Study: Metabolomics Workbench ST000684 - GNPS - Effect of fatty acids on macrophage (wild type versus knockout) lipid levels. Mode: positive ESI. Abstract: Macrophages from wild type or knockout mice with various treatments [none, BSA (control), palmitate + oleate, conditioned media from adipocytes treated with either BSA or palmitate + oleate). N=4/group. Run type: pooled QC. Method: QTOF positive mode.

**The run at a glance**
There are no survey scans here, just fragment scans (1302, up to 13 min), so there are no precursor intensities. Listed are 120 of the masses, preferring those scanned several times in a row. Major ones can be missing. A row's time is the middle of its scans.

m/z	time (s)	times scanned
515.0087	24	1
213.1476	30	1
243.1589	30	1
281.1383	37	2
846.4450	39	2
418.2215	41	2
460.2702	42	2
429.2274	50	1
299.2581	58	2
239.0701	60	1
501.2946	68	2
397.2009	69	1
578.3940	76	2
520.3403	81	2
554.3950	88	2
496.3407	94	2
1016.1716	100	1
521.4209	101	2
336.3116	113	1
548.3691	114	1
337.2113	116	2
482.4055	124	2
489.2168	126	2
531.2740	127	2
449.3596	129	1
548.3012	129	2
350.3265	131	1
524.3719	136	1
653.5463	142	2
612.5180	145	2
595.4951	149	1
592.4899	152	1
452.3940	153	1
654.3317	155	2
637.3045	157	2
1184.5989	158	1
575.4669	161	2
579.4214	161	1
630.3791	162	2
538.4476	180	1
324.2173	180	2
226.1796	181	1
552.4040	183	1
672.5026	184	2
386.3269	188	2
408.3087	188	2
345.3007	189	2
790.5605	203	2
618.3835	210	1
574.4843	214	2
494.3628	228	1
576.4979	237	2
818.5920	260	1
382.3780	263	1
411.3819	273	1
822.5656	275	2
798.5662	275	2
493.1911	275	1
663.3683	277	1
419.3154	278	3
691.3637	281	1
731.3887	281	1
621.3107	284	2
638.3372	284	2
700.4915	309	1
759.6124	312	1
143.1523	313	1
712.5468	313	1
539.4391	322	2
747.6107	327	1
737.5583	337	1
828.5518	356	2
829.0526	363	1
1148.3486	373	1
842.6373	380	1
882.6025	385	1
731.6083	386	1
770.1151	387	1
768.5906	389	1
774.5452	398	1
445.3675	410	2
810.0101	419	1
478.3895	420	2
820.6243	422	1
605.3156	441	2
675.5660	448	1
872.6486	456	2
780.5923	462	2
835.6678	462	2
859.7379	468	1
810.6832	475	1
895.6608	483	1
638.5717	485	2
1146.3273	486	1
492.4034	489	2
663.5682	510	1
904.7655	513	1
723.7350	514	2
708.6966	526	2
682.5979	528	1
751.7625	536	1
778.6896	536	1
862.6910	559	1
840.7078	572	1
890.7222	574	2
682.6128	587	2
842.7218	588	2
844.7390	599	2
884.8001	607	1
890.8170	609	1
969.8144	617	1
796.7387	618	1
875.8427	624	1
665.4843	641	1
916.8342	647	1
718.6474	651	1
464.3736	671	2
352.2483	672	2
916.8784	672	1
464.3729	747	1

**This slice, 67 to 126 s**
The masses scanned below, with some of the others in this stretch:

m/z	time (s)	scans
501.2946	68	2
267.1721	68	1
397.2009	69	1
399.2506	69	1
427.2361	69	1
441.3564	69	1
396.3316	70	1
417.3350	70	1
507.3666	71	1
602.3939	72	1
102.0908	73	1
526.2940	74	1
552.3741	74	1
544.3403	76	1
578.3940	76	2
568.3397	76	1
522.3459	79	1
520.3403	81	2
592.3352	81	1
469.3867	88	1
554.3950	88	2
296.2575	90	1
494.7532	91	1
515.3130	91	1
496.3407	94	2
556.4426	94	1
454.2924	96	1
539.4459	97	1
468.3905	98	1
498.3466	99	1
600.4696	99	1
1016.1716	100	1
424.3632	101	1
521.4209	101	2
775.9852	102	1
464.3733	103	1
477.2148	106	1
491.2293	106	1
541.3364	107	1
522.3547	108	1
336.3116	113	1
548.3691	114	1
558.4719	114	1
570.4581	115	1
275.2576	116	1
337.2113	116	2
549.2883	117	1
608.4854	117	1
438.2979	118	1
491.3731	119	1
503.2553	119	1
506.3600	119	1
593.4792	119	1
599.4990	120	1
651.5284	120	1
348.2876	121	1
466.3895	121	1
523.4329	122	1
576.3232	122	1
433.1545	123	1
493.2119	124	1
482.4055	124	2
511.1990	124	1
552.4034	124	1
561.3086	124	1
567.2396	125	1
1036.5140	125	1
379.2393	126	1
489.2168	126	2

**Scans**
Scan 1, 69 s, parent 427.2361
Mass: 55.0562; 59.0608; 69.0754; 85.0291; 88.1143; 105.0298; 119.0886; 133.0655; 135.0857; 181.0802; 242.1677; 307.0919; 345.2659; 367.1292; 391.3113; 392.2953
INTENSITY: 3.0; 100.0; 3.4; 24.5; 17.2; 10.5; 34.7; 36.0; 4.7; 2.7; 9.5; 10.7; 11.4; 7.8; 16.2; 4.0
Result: By mass alone: 85.0291 C4H5O2+, 59.0608 C2H7N2+. No confident formula. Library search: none.

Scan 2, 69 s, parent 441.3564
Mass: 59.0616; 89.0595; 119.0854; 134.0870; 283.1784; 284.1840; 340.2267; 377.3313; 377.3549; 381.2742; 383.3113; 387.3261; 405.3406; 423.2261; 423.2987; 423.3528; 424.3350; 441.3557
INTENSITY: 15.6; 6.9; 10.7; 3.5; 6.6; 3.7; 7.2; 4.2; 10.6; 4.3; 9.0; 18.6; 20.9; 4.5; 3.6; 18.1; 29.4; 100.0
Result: By mass alone: 119.0854 C9H11+, 89.0595 C4H9O2+. Possible markers: 89.0595 (polyethylene glycol unit). No confident formula. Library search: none.

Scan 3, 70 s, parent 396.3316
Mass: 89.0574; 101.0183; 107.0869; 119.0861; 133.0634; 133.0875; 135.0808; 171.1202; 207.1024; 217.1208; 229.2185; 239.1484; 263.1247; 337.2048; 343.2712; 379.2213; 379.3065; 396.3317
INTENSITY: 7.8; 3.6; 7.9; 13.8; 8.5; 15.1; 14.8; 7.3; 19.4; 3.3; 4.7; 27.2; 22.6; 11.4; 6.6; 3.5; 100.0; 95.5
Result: Tentatively 2-[2-[2-[2-(2-decoxyethoxy)ethoxy]ethoxy]ethoxy]ethanol, CCCCCCCCCCOCCOCCOCCOCCOCCO or a related isomer (C20H42O6, [M+NH4]+). Likely class: Organooxygen compounds. A better scan would help confirm this.
Fragment ions:
- 396.3317: C20H46NO6+ precursor
- 379.3065: C20H43O6+ (loss of NH3)
- 239.1484: C10H23O6+
- 135.0808: C9H11O+
- 119.0861: C9H11+

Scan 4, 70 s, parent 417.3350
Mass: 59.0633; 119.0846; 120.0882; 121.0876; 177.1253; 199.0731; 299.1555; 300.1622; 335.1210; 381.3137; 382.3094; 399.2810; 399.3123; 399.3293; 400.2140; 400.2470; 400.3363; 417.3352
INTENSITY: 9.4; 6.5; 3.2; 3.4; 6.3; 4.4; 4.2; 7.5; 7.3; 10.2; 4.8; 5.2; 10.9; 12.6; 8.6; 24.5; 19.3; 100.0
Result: Ion formula probably C27H45O3+. A better scan would help confirm this.

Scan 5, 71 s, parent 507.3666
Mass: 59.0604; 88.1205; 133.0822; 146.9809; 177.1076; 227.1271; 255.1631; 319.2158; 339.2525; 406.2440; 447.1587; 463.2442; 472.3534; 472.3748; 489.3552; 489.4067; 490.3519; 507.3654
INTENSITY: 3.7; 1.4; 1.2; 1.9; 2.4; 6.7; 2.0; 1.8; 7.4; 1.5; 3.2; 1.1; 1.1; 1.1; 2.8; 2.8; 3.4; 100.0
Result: Losses from the precursor: H2O to 489.3552. By mass alone: 59.0604 C2H7N2+. No confident formula. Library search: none.

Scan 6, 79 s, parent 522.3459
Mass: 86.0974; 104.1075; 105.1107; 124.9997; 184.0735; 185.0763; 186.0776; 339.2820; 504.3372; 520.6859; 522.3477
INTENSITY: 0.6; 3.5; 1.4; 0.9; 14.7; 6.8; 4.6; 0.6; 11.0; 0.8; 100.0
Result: Ion formula probably C26H51NO7P+. The selected precursor is its M+2 isotope peak.

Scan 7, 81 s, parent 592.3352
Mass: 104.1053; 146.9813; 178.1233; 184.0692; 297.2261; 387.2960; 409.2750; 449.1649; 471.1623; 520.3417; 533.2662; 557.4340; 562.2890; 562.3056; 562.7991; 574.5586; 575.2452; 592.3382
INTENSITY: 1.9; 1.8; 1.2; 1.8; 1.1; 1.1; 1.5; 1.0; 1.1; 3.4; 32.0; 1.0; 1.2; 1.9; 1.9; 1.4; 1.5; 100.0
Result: Ion formula probably C30H52NNaO7P+. A better scan would help confirm this.

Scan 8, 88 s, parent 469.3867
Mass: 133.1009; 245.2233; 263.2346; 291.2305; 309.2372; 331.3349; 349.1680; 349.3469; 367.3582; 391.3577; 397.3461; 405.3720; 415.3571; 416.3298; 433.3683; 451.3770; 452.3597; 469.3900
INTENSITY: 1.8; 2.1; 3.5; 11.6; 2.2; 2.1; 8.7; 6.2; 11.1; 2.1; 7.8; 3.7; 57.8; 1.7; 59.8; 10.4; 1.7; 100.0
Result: Ion C28H53O5+, likely [M+H]+ of C28H52O5; structure open.
Fragment ions:
- 469.3900: C28H53O5+ precursor
- 451.3770: C28H51O4+ (loss of H2O)
- 433.3683: C28H49O3+ (loss of 2 H2O)
- 415.3571: C28H47O2+ (loss of 3 H2O)
- 405.3720: C27H49O2+ (loss of CH2O2 + H2O)
- 397.3461: C28H45O+
- 367.3582: C24H47O2+
- 349.3469: C24H45O+

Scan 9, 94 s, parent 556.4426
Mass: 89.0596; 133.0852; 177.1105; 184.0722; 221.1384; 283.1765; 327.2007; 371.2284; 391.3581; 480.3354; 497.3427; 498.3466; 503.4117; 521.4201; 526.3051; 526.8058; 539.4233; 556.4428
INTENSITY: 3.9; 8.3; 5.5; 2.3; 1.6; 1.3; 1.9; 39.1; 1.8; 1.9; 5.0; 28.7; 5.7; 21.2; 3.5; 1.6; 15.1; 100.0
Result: Tentatively Octaethylene glycol monododecyl ether, CCCCCCCCCCCCOCCOCCOCCOCCOCCOCCOCCOCCO or a related isomer (C28H58O9, [M+NH4]+).

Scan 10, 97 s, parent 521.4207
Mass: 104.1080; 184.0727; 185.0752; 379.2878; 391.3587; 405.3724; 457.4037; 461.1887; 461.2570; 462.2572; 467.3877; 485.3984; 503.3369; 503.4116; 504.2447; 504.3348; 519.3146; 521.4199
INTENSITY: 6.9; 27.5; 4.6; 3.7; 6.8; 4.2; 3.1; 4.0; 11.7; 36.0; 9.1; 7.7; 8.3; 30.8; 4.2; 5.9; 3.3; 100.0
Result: Losses from the precursor: 2 H2O to 485.3984, 3 H2O to 467.3877. No confident formula. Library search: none.

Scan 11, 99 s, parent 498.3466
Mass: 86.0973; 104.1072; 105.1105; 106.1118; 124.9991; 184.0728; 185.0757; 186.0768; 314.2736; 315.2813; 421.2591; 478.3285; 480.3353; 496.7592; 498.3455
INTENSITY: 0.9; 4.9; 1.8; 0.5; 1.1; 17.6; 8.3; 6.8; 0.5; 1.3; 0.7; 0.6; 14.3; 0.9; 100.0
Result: Composition C24H51NO7P+; not identified further. The selected precursor is its M+2 isotope peak.

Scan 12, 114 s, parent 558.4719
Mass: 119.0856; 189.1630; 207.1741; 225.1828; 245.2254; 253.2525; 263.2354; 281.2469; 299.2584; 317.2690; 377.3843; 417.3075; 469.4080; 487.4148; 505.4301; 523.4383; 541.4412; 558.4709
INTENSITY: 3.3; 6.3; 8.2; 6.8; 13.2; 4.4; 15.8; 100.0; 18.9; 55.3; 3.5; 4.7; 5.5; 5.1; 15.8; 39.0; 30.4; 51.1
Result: Ion formula probably C32H64NO6+.
Fragment ions:
- 558.4709: C32H64NO6+ precursor
- 487.4148: C32H55O3+
- 317.2690: C18H37O4+
- 299.2584: C18H35O3+
- 281.2469: C18H33O2+
- 263.2354: C18H31O+
- 253.2525: C17H33O+
- 245.2254: C18H29+
- 207.1741: C14H23O+
- 189.1630: C14H21+

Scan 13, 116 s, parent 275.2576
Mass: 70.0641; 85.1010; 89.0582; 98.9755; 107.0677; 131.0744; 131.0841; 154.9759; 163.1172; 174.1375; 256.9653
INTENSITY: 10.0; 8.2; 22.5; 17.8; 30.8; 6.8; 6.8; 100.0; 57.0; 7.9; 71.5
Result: By mass alone: 85.1010 C6H13+, 70.0641 C4H8N+. No confident formula. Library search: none.

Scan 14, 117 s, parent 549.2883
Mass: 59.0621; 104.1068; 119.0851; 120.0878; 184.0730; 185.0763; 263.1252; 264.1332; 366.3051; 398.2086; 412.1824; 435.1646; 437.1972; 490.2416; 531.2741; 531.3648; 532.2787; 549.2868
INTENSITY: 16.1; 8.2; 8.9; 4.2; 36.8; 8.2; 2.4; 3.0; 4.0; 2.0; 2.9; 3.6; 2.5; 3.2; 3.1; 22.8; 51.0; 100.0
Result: By mass alone: 119.0851 C9H11+, 104.1068 C5H14NO+. Possible markers: 104.1068 (choline). No confident formula. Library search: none.

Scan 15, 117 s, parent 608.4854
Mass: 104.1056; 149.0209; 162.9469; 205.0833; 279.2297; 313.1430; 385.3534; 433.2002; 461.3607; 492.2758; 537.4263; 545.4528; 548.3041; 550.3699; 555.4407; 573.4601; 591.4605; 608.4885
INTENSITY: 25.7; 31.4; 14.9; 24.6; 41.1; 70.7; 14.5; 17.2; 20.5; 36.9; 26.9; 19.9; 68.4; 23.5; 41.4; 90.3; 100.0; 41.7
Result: No confident formula. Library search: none.

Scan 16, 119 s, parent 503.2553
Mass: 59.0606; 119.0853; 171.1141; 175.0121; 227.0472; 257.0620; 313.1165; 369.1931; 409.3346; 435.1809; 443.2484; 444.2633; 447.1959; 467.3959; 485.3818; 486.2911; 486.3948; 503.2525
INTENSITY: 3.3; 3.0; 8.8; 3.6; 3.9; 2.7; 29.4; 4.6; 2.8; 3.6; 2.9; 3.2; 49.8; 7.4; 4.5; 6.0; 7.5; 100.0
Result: By mass alone: 119.0853 C9H11+, 59.0606 C2H7N2+. No confident formula. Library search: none.

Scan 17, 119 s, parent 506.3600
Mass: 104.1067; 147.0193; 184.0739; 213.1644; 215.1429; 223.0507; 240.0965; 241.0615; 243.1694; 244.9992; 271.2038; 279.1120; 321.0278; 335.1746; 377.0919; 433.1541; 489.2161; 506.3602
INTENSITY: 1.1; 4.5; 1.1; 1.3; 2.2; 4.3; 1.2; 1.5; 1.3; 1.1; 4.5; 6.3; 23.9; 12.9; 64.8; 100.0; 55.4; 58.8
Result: Ion formula probably C26H53NO6P+. Much of the strong signal is not assigned to this ion.

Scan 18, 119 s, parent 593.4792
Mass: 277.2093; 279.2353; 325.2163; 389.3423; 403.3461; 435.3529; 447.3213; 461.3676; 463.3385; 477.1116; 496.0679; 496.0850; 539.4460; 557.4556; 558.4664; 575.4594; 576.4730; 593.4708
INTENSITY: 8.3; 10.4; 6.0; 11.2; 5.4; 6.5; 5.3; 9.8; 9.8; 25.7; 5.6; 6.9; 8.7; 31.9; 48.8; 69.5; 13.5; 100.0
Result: Losses from the precursor: 2 H2O to 557.4556, 3 H2O to 539.4460. No confident formula. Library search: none.

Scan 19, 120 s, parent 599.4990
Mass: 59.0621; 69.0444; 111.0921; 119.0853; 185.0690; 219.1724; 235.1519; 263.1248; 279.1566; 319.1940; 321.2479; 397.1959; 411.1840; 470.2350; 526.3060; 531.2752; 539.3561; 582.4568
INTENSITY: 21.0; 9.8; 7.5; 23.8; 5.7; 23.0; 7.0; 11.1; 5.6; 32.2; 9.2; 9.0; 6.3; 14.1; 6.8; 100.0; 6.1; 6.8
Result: By mass alone: 119.0853 C9H11+, 111.0921 C6H11N2+, 69.0444 C3H5N2+. No confident formula. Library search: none.

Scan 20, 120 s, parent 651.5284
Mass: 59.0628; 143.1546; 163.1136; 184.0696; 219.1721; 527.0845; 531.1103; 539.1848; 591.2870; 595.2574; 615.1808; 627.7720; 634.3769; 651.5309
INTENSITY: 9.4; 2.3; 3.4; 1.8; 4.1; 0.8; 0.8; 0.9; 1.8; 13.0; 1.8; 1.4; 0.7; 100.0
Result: Ion formula probably C38H71N2O6+. Another ion of the same compound would help confirm this.

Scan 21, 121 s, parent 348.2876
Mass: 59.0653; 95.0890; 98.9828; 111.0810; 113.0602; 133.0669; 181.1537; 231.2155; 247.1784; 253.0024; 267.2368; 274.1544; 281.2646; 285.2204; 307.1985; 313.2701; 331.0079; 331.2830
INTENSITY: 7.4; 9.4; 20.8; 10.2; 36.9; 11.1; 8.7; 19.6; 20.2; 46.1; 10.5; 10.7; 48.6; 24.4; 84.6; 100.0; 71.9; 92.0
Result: By mass alone: 113.0602 C6H9O2+, 111.0810 C7H11O+. No confident formula. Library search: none.

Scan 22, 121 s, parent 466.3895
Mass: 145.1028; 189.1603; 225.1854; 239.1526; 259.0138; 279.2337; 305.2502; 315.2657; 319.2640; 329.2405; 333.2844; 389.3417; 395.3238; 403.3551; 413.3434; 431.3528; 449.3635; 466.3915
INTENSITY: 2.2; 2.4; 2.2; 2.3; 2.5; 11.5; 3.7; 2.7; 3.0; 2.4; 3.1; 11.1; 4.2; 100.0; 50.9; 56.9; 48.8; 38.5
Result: Tentatively the lipid FA 28:4;O2 (C28H48O4, [M+NH4]+).
Fragment ions:
- 466.3915: C28H52NO4+ precursor
- 449.3635: C28H49O4+ (loss of NH3)
- 431.3528: C28H47O3+ (loss of H2O + NH3)
- 403.3551: C27H47O2+ (loss of CH5NO2)
- 389.3417: C26H45O2+ (loss of C2H7NO2)

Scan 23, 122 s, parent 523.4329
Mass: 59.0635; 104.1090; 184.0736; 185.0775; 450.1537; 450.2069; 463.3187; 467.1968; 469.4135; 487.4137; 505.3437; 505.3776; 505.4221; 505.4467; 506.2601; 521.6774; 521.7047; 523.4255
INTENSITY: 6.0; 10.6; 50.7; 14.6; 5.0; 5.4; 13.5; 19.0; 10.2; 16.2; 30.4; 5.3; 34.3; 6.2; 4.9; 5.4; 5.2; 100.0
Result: Losses from the precursor: H2O to 505.4221. No confident formula. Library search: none.

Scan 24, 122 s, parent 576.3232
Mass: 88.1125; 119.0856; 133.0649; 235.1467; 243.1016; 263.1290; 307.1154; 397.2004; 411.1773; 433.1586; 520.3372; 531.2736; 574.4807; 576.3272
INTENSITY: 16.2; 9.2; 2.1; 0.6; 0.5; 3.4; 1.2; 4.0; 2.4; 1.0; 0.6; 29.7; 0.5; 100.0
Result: By mass alone: 119.0856 C9H11+, 88.1125 C5H14N+. No confident formula. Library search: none.

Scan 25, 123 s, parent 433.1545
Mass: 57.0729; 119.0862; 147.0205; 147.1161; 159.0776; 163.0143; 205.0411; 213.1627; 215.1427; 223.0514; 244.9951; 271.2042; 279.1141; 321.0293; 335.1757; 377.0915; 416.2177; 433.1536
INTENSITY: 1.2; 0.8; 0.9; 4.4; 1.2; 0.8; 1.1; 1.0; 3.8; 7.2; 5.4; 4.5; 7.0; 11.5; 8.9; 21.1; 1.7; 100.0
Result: Losses from the precursor: C4H8 to 377.0915, H3PO4 to 335.1757. By mass alone: 147.1161 C11H15+. Candidate ion formulas, none certain: C24H27NaO4P+, score 0.12. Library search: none.

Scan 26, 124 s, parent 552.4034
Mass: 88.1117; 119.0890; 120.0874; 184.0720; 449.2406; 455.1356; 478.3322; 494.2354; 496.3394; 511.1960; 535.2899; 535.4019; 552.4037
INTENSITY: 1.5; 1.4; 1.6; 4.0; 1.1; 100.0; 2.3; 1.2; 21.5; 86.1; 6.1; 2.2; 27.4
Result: Ion formula probably C28H59NO7P+. Much of the strong signal is not assigned to this ion.

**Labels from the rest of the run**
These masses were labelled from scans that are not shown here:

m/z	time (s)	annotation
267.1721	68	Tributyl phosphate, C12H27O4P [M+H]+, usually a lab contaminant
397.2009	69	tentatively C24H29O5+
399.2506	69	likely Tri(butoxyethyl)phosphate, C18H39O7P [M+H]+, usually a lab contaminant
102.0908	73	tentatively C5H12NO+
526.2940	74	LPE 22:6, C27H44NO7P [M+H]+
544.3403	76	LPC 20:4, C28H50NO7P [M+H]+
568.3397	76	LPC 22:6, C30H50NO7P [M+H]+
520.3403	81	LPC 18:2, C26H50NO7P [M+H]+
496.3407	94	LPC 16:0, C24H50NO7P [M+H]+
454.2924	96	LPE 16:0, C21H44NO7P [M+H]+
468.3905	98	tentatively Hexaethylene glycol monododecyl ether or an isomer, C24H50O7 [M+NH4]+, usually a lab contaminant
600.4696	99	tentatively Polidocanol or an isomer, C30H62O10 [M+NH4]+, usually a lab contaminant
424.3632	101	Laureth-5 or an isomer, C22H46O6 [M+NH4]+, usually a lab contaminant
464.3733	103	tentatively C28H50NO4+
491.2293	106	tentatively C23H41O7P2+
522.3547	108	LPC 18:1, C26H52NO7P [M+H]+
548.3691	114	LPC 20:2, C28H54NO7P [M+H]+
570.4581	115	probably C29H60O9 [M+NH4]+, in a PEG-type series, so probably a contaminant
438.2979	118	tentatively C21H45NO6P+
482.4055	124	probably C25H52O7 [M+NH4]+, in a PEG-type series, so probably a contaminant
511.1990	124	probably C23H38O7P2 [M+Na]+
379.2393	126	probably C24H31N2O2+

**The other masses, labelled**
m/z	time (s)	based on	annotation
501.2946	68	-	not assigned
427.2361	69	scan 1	not assigned
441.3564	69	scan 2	not assigned
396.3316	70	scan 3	tentatively 2-[2-[2-[2-(2-decoxyethoxy)ethoxy]ethoxy]ethoxy]ethanol or an isomer, C20H42O6 [M+NH4]+, usually a lab contaminant
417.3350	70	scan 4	tentatively C27H45O3+
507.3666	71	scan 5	not assigned
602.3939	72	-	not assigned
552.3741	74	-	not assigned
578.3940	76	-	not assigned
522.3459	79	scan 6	perhaps an isotope peak of C26H51NO7P+
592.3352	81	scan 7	tentatively C30H52NNaO7P+
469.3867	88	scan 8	probably C28H52O5 [M+H]+
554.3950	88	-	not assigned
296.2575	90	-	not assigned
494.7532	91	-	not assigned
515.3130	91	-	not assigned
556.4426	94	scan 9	tentatively Octaethylene glycol monododecyl ether or an isomer, C28H58O9 [M+NH4]+, usually a lab contaminant
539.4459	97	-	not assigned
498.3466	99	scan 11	perhaps an isotope peak of C24H51NO7P+
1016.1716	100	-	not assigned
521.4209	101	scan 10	not assigned
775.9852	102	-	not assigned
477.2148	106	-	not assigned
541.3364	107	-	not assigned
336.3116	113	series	likely an ethoxylated polymer, one of a series with steps of C2H4O
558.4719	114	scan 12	tentatively C32H64NO6+
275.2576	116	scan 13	not assigned
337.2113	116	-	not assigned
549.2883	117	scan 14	not assigned
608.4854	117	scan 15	not assigned
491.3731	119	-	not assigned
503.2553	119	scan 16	not assigned
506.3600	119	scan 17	tentatively C26H53NO6P+ (the spectrum may be mixed)
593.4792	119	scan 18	not assigned
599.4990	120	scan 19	not assigned
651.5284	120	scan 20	tentatively C38H71N2O6+
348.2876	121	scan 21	not assigned
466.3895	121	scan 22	tentatively FA 28:4;O2, C28H48O4 [M+NH4]+
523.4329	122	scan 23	not assigned
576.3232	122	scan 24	not assigned
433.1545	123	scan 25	not assigned
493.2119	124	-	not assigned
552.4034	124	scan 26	tentatively C28H59NO7P+ (the spectrum may be mixed)
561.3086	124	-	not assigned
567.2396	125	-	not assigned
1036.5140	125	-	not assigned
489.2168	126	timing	probably [M+H]+ of the molecule that gives 511.1990 (C23H38O7P2)

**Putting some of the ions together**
- At 124 s, 2 masses probably come from one molecule, C23H38O7P2: 511.1990 [M+Na]+ and 489.2168 [M+H]+.